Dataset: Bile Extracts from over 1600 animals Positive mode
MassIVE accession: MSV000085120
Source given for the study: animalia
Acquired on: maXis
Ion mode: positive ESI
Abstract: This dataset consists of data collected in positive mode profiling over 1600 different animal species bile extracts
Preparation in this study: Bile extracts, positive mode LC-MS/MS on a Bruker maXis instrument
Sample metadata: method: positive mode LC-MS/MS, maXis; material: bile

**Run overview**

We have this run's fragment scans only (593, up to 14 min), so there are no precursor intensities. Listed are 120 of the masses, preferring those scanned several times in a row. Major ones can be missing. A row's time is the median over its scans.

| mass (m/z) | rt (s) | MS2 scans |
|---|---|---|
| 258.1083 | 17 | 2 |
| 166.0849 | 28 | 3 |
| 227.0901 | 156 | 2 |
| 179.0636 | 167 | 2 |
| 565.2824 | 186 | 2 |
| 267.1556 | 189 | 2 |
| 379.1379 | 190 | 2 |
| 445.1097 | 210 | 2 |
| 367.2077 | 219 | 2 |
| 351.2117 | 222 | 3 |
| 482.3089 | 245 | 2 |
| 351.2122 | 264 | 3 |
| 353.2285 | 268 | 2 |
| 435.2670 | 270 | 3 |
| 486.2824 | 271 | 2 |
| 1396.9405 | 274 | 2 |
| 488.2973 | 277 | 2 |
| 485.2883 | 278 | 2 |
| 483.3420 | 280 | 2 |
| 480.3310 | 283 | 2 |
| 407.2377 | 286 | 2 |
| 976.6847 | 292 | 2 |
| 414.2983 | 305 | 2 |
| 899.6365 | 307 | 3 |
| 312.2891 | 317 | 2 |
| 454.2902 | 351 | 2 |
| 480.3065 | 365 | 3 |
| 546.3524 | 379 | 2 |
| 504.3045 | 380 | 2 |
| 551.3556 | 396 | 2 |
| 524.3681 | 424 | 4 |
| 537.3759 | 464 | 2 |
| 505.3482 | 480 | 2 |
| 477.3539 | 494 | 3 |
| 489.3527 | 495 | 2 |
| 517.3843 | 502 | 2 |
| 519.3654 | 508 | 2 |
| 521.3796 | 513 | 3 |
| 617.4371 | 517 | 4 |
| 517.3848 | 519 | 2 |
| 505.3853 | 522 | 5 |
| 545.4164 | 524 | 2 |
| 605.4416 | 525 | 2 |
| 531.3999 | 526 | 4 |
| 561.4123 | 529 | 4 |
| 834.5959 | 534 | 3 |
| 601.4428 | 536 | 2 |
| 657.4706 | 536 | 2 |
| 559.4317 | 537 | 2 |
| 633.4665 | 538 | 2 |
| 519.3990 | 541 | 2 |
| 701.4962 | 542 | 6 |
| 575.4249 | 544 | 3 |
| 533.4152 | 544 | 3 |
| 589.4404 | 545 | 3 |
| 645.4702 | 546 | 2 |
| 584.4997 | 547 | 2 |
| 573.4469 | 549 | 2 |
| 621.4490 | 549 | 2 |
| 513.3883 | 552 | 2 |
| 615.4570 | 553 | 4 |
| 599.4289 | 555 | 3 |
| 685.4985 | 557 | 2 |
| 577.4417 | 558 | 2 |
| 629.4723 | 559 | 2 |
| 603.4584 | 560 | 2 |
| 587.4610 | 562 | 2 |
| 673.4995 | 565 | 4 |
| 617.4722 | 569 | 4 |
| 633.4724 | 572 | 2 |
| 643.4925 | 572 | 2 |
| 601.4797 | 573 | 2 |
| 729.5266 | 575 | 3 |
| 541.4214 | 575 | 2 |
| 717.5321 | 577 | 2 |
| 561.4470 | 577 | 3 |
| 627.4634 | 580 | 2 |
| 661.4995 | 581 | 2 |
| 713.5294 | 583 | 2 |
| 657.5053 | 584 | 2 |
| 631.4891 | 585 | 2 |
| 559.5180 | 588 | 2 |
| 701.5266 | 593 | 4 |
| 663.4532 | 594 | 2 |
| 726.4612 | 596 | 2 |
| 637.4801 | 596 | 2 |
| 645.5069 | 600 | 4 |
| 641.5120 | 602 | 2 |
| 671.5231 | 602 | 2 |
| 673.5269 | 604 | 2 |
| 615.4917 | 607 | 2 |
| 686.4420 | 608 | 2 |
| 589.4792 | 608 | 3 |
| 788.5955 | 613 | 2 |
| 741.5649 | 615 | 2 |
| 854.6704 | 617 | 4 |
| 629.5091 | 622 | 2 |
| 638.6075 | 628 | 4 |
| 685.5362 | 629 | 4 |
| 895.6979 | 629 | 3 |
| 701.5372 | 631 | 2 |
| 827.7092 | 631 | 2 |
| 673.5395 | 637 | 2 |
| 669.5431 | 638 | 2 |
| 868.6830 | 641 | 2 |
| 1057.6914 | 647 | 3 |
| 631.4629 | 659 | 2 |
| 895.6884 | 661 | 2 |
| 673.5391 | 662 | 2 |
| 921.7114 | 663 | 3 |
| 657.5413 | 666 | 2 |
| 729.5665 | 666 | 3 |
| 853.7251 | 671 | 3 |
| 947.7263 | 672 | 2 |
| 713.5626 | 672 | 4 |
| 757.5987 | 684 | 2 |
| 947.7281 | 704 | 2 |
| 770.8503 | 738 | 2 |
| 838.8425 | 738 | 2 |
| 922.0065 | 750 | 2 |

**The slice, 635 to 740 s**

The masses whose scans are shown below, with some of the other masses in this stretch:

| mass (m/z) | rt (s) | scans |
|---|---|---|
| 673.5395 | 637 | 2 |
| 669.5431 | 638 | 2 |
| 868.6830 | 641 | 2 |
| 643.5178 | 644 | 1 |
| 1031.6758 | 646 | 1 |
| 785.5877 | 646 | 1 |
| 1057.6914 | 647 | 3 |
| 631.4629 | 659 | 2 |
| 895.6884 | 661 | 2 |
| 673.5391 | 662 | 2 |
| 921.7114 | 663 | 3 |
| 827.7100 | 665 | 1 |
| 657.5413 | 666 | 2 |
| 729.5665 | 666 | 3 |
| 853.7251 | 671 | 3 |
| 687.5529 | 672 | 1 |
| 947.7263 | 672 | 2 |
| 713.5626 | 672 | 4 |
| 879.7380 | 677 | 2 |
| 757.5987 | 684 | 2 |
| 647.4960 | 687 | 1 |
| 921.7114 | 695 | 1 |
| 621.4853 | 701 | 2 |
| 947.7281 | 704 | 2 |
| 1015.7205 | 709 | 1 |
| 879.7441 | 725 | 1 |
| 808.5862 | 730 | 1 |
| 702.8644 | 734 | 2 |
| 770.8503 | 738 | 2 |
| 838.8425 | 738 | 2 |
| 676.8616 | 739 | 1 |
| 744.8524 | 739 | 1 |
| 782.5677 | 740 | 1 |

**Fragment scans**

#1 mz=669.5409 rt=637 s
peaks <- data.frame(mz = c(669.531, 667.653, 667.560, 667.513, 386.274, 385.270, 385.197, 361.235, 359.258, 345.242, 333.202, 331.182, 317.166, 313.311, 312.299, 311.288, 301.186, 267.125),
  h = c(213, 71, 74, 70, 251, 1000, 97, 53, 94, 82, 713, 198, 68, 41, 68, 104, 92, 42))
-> Formula candidates: C38H73N2O7+, score 0.16.

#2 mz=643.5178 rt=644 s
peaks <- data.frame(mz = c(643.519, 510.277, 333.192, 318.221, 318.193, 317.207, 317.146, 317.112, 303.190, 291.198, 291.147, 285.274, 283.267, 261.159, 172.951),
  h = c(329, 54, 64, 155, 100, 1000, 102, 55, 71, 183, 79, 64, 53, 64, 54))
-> Formula candidates: C36H72N2O5P+, score 0.10.

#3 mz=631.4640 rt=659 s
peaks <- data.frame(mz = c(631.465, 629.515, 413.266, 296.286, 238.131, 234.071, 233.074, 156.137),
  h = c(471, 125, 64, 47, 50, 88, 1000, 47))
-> Ion formula probably C40H64NaO4+. This scan alone may not settle the call. Much of the strong signal is not assigned to this ion.

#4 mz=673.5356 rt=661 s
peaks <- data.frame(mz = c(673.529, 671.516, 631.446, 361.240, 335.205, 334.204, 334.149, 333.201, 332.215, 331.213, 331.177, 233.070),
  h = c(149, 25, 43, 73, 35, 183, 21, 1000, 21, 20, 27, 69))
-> Formula candidates: C37H73N2O8+, score 0.09.

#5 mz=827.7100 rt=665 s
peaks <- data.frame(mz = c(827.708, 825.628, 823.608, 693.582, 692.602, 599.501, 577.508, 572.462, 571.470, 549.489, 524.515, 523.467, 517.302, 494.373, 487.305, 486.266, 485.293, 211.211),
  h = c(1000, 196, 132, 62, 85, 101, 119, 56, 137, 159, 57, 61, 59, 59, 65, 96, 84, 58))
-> Ion formula probably C53H95O6+.

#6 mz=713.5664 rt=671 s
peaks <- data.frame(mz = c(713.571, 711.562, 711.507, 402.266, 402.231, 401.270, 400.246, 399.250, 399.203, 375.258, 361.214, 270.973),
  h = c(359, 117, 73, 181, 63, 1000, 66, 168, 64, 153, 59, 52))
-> Ion formula probably C45H77O6+.
Peaks:
- 713.571 C45H77O6+ precursor
- 401.270 C25H37O4+
- 399.250 C25H35O4+
- 361.214 C25H29O2+

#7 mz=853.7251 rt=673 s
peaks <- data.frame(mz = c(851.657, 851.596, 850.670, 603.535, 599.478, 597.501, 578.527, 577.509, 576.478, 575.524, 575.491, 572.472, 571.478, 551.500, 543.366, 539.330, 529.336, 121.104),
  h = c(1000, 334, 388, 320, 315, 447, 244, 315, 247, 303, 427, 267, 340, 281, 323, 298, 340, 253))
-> Ion formula probably C55H97O6+.

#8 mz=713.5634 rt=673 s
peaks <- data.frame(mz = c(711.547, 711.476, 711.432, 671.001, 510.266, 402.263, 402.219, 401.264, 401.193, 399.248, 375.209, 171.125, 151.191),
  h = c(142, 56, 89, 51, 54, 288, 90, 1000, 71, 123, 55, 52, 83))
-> Ion formula probably C45H77O6+. This scan alone may not settle the call. Much of the strong signal is not assigned to this ion.

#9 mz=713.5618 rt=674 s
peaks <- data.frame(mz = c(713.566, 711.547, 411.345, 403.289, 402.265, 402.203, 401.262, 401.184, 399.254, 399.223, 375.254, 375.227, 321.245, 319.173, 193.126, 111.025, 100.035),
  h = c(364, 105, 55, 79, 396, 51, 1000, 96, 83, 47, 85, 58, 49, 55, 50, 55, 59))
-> Ion formula probably C45H77O6+. This scan alone may not settle the call. Much of the strong signal is not assigned to this ion.

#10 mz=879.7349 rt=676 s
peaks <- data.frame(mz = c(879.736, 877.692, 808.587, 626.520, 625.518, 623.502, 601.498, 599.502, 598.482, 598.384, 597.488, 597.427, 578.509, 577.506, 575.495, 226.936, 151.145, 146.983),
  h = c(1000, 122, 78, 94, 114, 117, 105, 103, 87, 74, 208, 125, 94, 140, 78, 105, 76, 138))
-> Ion formula probably C55H100NaO6+. This spectrum alone may not be enough to confirm it.

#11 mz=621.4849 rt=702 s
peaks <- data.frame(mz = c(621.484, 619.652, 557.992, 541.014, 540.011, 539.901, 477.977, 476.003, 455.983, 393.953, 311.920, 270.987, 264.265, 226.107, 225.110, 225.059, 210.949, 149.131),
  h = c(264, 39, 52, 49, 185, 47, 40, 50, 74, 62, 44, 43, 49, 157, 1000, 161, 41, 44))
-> Likely formula C39H66O4 ([M+Na]+, ion C39H66NaO4+). Estimated probability 0.74. Class: Steroids and steroid derivatives. This scan alone may not settle the call.
Chance of each structure for C39H66O4 [M+Na]+:
- CC(C)CCCC(C)C1CCC2C3CC=C4CC(OC(=O)CCCCCCCCCCC(=O)O)CCC4(C)C3CCC12C 23%
- CCOC(=O)CCCCCCCCC(=O)OC1CCC2(C)C(=CCC3C2CCC2(C)C(C(C)CCCC(C)C)CCC32)C1 13%
- CCC1CC(C)OC(CCCCC(=O)OC2CCC3(C)C(=CCC4C3CCC3(C)C(C(C)CCCC(C)C)CCC43)C2)O1 5%
- not listed 59%

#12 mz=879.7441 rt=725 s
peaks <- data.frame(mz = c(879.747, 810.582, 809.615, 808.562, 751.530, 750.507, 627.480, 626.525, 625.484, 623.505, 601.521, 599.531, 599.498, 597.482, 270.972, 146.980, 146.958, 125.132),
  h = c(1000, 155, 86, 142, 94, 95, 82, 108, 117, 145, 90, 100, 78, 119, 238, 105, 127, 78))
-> Ion formula probably C57H99O6+.

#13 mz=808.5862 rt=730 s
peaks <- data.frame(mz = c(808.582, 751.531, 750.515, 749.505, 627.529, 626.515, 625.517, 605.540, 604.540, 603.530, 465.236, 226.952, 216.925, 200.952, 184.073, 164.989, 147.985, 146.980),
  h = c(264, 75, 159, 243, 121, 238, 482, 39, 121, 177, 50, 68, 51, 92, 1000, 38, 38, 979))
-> Ion formula probably C44H84NNaO8P+. Estimated probability 0.87. Class: Glycerophospholipids. This scan alone may not settle the call.
Peaks:
- 808.582 C44H84NNaO8P+ precursor
- 751.531 C41H77NaO8P+ (C3H7N lost)
- 749.505 C41H75NaO8P+ (C3H9N lost)
- 465.236 C23H39NaO6P+

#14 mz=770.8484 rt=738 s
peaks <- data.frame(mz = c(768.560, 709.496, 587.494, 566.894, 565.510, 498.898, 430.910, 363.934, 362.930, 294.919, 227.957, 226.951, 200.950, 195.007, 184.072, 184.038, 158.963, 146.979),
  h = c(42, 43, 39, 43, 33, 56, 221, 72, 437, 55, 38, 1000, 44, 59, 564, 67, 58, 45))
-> Likely salt cluster ion. This scan alone may not settle the call. Estimated probability 0.88.

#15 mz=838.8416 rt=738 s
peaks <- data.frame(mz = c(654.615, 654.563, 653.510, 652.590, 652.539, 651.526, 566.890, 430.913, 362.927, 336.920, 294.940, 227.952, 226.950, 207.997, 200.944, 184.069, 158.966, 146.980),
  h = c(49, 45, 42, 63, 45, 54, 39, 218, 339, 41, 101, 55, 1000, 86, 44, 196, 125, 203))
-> Likely salt cluster ion. Estimated probability 0.89.

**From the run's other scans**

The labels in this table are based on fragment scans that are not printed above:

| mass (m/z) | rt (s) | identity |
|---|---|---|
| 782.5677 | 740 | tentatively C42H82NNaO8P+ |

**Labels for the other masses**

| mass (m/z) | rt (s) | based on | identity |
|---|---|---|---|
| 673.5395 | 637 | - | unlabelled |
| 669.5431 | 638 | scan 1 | unlabelled |
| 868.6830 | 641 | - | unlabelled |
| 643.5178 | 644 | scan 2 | unlabelled |
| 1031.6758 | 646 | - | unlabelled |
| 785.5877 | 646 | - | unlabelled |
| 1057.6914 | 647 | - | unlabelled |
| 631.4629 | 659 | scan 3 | tentatively C40H64NaO4+ (the spectrum may be mixed) |
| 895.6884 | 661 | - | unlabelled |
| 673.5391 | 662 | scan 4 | unlabelled |
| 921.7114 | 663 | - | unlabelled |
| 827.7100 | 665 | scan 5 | tentatively C53H95O6+ |
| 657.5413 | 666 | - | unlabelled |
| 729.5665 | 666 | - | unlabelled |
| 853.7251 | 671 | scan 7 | tentatively C55H97O6+ |
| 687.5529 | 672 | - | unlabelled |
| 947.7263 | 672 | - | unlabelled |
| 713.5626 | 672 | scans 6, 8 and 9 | tentatively C45H77O6+ |
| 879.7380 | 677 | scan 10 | tentatively C55H100NaO6+ |
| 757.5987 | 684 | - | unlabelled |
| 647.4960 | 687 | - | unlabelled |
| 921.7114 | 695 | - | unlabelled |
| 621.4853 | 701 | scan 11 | probably C39H66O4 [M+Na]+ |
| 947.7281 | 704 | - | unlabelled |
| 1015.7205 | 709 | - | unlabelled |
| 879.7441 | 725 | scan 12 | tentatively C57H99O6+ |
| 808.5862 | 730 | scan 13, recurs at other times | tentatively C44H84NNaO8P+ (perhaps background, or a peak's tail) |
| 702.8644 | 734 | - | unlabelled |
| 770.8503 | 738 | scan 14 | probably a salt cluster ion |
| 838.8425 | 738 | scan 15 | probably a salt cluster ion |
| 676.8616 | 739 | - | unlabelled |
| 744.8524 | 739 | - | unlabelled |